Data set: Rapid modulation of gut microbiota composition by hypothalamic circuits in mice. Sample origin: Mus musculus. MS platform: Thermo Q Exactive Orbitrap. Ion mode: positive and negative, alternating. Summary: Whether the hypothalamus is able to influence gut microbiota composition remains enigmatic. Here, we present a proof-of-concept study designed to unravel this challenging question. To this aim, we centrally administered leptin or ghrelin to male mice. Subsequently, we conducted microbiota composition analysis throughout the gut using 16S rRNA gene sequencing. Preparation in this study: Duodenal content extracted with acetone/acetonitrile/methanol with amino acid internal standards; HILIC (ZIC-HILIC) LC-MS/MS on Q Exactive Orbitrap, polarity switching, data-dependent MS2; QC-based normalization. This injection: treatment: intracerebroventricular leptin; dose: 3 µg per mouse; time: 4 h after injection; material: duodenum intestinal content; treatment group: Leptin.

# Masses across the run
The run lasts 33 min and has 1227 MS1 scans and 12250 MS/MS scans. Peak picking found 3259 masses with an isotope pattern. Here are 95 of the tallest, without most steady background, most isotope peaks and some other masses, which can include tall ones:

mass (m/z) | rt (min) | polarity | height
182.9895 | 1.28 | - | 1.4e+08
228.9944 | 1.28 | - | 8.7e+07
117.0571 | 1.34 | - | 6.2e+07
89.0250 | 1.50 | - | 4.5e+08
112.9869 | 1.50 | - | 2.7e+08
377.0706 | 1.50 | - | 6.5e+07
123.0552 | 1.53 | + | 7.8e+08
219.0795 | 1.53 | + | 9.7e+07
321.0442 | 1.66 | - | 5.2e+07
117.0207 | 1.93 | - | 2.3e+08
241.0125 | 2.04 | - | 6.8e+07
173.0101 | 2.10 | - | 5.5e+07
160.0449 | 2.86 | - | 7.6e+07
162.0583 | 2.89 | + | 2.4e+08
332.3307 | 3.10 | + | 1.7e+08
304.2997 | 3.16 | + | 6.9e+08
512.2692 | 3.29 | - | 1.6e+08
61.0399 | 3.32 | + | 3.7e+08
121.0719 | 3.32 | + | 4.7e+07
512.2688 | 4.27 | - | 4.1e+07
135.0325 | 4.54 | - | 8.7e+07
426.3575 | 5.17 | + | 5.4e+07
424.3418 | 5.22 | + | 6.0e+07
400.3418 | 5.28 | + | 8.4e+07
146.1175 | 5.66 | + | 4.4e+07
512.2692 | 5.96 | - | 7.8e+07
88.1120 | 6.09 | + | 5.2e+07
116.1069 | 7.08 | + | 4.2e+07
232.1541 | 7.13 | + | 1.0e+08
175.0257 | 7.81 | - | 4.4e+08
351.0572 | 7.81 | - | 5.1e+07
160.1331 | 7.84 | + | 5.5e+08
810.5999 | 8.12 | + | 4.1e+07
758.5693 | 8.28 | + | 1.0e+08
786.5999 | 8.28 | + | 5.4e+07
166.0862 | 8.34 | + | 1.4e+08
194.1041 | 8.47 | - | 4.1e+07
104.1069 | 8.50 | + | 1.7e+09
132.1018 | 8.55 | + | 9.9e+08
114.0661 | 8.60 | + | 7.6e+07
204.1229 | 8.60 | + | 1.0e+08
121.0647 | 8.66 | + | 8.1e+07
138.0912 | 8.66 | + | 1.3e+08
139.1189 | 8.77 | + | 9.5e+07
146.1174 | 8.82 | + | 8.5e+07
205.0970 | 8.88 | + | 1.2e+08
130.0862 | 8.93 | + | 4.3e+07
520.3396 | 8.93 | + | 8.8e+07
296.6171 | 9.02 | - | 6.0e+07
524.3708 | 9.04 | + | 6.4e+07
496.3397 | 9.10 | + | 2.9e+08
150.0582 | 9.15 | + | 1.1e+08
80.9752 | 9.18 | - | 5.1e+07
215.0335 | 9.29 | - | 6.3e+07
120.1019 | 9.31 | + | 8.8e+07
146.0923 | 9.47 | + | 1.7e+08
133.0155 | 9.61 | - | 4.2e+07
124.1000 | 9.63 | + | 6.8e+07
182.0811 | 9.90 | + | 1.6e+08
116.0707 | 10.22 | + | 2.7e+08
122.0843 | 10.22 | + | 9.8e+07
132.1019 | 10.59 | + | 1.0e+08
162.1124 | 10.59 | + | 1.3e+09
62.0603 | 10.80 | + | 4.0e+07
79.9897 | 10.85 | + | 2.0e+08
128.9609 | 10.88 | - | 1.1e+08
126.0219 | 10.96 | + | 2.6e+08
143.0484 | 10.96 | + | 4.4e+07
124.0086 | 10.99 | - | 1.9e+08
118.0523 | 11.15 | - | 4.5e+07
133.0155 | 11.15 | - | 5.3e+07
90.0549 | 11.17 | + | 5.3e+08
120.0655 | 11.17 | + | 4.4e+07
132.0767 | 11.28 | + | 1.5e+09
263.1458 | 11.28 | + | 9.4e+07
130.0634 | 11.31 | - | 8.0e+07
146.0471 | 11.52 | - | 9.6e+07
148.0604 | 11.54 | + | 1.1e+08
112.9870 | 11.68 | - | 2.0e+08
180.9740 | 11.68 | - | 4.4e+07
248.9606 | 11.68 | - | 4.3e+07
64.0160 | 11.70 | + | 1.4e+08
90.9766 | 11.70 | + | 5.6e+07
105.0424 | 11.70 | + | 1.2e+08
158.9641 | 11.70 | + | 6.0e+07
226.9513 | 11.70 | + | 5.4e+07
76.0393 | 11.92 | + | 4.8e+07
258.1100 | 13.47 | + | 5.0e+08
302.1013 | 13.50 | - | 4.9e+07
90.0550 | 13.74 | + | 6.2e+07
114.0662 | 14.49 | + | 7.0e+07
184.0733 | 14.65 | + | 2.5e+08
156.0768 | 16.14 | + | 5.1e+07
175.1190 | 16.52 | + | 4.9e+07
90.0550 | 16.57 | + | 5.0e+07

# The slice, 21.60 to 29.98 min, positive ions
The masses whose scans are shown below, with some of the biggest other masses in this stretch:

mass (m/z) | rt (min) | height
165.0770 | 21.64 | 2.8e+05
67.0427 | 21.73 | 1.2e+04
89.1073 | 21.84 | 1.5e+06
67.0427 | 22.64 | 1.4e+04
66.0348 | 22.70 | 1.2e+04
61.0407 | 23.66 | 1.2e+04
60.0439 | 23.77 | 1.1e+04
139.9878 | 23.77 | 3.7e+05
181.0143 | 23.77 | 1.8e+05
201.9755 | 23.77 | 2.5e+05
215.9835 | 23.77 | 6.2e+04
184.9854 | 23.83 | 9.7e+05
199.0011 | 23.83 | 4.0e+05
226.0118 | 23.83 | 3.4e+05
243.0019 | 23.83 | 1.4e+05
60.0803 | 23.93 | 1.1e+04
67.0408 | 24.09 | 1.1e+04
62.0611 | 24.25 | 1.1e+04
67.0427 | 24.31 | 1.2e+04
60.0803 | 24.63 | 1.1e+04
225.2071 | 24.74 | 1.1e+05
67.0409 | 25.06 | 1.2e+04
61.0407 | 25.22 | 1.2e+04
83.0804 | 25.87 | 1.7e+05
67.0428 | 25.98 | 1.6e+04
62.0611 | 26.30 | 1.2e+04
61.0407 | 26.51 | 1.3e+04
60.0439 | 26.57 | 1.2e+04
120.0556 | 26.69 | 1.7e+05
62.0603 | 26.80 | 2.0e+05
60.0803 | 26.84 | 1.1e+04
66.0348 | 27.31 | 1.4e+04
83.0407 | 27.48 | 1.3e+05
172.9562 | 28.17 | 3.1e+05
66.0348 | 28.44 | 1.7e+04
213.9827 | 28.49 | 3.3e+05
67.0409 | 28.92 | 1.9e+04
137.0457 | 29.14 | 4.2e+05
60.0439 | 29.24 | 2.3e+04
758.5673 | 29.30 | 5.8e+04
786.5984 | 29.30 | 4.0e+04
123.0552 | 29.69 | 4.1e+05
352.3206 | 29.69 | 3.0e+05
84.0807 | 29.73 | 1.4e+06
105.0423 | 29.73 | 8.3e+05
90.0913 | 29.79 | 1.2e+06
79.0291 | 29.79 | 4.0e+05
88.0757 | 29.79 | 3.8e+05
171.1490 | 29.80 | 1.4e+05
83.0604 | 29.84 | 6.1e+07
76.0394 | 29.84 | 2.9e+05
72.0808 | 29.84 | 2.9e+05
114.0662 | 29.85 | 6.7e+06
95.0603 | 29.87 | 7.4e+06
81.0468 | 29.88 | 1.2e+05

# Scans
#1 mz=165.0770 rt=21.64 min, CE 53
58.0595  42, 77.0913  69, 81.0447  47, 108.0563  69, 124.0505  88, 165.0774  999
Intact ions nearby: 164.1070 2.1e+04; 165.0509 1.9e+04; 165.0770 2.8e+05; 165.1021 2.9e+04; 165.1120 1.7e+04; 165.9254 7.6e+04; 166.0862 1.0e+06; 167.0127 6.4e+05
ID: Ion formula C7H9N4O+; adduct and structure open.
Peak assignments:
81.0447 C4H5N2+ (loss of C3H4N2O)
108.0563 C5H6N3+ (loss of C2H3NO)
124.0505 C5H6N3O+ (loss of C2H3N)
165.0774 precursor

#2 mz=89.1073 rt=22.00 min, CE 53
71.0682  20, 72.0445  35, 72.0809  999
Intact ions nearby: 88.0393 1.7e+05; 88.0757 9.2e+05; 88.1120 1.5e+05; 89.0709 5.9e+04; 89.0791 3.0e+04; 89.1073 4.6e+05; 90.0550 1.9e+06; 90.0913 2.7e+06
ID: Putrescine, NCCCCN; C4H12N2, [M+H]+. No standard was run. Class: Organonitrogen compounds.
Peak assignments:
72.0809 C4H10N+ (loss of NH3)
Structure candidates for C4H12N2 [M+H]+, most likely first:
91% Putrescine, NCCCCN
9% none of these

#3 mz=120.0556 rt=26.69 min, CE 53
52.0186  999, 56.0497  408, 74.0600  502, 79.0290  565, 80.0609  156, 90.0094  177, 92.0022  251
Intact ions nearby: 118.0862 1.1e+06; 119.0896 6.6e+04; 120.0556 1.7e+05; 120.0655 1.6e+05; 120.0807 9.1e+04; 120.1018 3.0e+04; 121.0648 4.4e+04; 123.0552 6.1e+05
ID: Ion formula C6H6N3+; adduct and structure open.
Peak assignments:
52.0186 C3H2N+ (loss of C3H4N2)
79.0290 C4H3N2+ (loss of C2H3N)
90.0094 C4N3+ (loss of C2H6)

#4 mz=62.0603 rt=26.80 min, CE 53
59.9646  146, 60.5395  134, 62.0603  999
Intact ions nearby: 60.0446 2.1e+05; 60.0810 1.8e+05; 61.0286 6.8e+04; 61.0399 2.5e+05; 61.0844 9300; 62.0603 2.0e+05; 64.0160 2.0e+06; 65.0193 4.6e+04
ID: Ion formula C2H8NO+; adduct and structure open. Possibly formed in the source.

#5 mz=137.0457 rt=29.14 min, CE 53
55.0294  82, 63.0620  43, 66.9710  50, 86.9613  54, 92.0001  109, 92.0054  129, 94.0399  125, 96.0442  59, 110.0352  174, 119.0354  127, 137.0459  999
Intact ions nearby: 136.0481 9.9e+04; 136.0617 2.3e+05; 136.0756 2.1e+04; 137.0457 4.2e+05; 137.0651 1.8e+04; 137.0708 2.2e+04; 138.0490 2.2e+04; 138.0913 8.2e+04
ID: Ion C5H5N4O+, likely [M+H]+ of C5H4N4O; structure open.
Peak assignments:
55.0294 C2H3N2+ (loss of C3H2N2O)
92.0001 C4N2O+•
94.0399 C4H4N3+ (loss of HNCO)
110.0352 C4H4N3O+ (loss of HCN)
119.0354 C5H3N4+ (loss of H2O)
137.0459 precursor
Structure candidates for C5H4N4O [M+H]+, most likely first:
26% Allopurinol, Oc1ncnc2n[nH]cc12
25% Hypoxanthine, Oc1ncnc2nc[nH]c12
6% 2-Hydroxypurine, O=c1ncc2[nH]cnc2[nH]1
43% none of these

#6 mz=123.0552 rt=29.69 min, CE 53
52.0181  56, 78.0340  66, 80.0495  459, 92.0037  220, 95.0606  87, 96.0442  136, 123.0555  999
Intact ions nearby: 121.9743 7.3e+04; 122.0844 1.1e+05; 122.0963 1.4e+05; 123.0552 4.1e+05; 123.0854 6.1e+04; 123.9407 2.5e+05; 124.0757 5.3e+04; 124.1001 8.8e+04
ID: Tentatively Nicotinamide, NC(=O)c1cccnc1 (C6H6N2O, [M+H]+). Class: Pyridines and derivatives.
Peak assignments:
52.0181 C3H2N+ (loss of C3H5NO)
78.0340 C5H4N+ (loss of CH3NO)
80.0495 C5H6N+ (loss of HNCO)
95.0606 C5H7N2+ (loss of CO)
96.0442 C5H6NO+ (loss of HCN)
123.0555 precursor
Structure candidates for C6H6N2O [M+H]+, most likely first:
60% Nicotinamide, NC(=O)c1cccnc1
40% none of these

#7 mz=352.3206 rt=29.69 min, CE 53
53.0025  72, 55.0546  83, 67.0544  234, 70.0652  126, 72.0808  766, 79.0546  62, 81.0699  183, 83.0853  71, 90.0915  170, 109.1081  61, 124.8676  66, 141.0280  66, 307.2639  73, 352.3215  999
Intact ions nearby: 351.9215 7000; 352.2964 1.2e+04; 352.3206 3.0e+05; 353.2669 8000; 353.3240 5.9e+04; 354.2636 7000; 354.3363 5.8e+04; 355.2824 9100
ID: [M+H]+ of C22H41NO2; a weak lead is 2-(dimethylamino)ethyl (9Z,12Z)-octadeca-9,12-dienoate, CCCCCC=CCC=CCCCCCCCC(=O)OCCN(C)C or something close to it. Class: Fatty Acyls.
Peak assignments:
53.0025 C3HO+
55.0546 C4H7+
67.0544 C5H7+
70.0652 C4H8N+
72.0808 C4H10N+
79.0546 C6H7+
81.0699 C6H9+
83.0853 C6H11+
90.0915 C4H12NO+
307.2639 C20H35O2+ (loss of C2H7N)
352.3215 precursor

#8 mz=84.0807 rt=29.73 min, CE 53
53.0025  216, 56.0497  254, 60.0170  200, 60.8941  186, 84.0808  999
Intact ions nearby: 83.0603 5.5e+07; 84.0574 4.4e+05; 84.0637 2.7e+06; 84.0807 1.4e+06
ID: Ion C5H10N+, likely [M+H]+ of C5H9N; structure open. The spectrum may be mixed.

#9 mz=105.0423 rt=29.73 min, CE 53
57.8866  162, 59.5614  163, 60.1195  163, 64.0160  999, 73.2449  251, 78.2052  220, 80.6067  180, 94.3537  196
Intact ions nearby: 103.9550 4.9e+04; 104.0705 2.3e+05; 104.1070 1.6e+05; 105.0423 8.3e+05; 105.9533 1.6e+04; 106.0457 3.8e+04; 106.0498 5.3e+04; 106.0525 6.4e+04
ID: Ion formula C4H6N2Na+; adduct and structure open. Another ion of the same compound would help confirm this. Some main peaks are unassigned, so the spectrum may be mixed.

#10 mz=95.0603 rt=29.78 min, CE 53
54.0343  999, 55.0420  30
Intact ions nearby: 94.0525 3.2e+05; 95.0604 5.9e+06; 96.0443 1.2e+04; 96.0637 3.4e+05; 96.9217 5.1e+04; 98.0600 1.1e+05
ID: Ion formula C5H7N2+; adduct and structure open.
Peak assignments:
54.0343 C3H4N+ (loss of C2H3N)

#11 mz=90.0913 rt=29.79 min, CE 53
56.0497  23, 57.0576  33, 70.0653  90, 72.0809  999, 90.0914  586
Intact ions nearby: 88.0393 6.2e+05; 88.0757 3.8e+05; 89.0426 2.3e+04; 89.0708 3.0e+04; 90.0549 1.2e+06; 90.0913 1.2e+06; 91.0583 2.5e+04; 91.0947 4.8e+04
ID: [M+H]+ of C4H11NO, probably Dimethylethanolamine, CN(C)CCO. Class: Organonitrogen compounds. The spectrum may be mixed.
Peak assignments:
72.0809 C4H10N+ (loss of H2O)
90.0914 precursor
Structure candidates for C4H11NO [M+H]+, most likely first:
77% Dimethylethanolamine, CN(C)CCO
23% none of these

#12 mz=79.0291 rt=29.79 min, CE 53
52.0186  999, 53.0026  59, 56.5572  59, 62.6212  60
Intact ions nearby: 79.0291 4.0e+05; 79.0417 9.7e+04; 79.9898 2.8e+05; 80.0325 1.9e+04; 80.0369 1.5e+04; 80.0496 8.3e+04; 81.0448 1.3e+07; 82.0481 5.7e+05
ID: Ion C4H3N2+, likely [M+H]+ of C4H2N2; structure open.
Peak assignments:
52.0186 C3H2N+ (loss of HCN)

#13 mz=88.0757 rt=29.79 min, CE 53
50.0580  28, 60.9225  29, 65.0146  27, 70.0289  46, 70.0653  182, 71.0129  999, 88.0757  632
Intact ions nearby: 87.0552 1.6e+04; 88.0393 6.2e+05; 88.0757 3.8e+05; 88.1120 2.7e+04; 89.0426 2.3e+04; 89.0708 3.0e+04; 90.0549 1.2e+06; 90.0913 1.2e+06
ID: Best ion formula, uncertain: C4H10NO+. This scan alone may not settle the call. The spectrum may be mixed.

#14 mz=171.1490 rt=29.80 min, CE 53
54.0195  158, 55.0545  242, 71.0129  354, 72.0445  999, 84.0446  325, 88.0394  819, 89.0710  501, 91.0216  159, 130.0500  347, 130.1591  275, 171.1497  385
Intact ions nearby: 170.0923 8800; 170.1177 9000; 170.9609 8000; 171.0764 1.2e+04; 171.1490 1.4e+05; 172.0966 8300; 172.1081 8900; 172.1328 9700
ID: Ion C9H19N2O+, likely [M+H]+ of C9H18N2O; structure open.

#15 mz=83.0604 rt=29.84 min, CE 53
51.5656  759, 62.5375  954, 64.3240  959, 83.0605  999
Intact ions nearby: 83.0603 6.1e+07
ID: Ion formula C4H7N2+; adduct and structure open. This scan alone may not settle the call. Some main peaks are unassigned, so the spectrum may be mixed.

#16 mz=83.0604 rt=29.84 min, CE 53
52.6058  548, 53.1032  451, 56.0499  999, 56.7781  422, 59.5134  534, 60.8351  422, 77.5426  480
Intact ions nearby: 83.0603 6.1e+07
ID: Ion formula C4H7N2+; adduct and structure open. This scan alone may not settle the call. Some main peaks are unassigned, so the spectrum may be mixed.

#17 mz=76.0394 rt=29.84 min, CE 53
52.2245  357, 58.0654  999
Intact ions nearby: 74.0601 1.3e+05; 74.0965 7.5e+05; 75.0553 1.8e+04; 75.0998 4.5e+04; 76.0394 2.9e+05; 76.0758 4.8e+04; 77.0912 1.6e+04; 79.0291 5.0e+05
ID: Best ion formula, uncertain: C2H6NO2+. This scan alone may not settle the call. Some main peaks are unassigned, so the spectrum may be mixed.

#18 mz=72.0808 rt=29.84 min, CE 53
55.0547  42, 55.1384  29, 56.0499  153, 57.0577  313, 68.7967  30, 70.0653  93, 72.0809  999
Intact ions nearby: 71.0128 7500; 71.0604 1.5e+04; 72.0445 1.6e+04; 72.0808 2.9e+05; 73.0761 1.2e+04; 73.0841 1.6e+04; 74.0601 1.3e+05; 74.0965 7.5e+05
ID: Ion formula C4H10N+; adduct and structure open.
Peak assignments:
55.0547 C4H7+ (loss of NH3)
56.0499 C3H6N+ (loss of CH4)
72.0809 precursor

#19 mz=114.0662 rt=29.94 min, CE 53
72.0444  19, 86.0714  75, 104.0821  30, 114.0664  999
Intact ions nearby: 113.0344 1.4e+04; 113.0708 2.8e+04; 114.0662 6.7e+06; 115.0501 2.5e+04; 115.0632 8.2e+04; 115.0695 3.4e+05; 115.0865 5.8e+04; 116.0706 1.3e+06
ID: [M+H]+ of C4H7N3O, probably Creatinine, CN1CC(=O)NC1=N.
Peak assignments:
72.0444 C3H6NO+ (loss of CH2N2)
86.0714 C3H8N3+ (loss of CO)
114.0664 precursor
Structure candidates, most likely first:
71% Creatinine, CN1CC(=O)NC1=N as [M+H]+
5% Creatine, CN(CC(=O)O)C(=N)N as [M+H-H2O]+
24% none of these

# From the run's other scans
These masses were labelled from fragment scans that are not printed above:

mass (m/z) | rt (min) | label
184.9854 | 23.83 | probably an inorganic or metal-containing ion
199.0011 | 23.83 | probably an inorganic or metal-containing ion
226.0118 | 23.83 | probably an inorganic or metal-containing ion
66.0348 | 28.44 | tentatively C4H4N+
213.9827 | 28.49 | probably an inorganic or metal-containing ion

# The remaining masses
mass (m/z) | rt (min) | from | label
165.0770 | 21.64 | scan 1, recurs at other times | C7H9N4O+ (perhaps background, or a peak's tail)
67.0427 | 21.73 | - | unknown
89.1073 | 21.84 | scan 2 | Putrescine, C4H12N2 [M+H]+
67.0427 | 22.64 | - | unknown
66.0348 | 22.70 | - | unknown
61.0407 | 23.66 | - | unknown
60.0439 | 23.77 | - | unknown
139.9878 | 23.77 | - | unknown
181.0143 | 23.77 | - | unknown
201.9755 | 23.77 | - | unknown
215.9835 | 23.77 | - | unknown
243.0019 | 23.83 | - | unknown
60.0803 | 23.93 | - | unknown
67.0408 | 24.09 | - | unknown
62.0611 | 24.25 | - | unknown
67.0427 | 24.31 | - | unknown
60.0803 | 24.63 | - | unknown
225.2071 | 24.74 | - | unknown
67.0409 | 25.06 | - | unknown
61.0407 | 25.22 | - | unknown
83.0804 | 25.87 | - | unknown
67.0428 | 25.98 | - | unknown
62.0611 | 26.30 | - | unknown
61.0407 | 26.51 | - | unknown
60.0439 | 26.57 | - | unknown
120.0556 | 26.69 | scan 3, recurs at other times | C6H6N3+ (perhaps background, or a peak's tail)
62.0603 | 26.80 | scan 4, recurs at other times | probably C2H8NO+ (perhaps background, or a peak's tail)
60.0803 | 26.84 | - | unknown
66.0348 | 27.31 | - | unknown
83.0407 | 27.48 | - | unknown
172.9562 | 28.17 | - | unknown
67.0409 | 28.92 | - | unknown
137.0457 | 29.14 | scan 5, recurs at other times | probably C5H4N4O [M+H]+ (perhaps background, or a peak's tail)
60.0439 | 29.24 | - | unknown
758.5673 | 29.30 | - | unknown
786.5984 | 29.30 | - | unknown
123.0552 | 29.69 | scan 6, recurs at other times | tentatively Nicotinamide, C6H6N2O [M+H]+ (perhaps background, or a peak's tail)
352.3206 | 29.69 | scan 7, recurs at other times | tentatively 2-(dimethylamino)ethyl (9Z,12Z)-octadeca-9,12-dienoate or an isomer, C22H41NO2 [M+H]+ (perhaps background, or a peak's tail)
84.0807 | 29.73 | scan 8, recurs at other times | probably C5H9N [M+H]+ (the spectrum may be mixed) (perhaps background, or a peak's tail)
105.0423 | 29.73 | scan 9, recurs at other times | probably C4H6N2Na+ (the spectrum may be mixed) (perhaps background, or a peak's tail)
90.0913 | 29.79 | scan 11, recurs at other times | likely Dimethylethanolamine, C4H11NO [M+H]+ (the spectrum may be mixed) (perhaps background, or a peak's tail)
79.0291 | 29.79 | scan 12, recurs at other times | probably C4H2N2 [M+H]+ (perhaps background, or a peak's tail)
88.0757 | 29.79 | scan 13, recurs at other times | tentatively C4H10NO+ (the spectrum may be mixed) (perhaps background, or a peak's tail)
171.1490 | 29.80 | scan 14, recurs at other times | probably C9H18N2O [M+H]+ (perhaps background, or a peak's tail)
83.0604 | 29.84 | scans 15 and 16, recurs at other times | probably C4H7N2+ (the spectrum may be mixed) (perhaps background, or a peak's tail)
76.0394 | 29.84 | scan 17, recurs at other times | tentatively C2H6NO2+ (the spectrum may be mixed) (perhaps background, or a peak's tail)
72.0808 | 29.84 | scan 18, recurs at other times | C4H10N+ (perhaps background, or a peak's tail)
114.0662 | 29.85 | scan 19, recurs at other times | likely Creatinine, C4H7N3O [M+H]+ (perhaps background, or a peak's tail)
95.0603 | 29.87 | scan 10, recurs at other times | C5H7N2+ (perhaps background, or a peak's tail)
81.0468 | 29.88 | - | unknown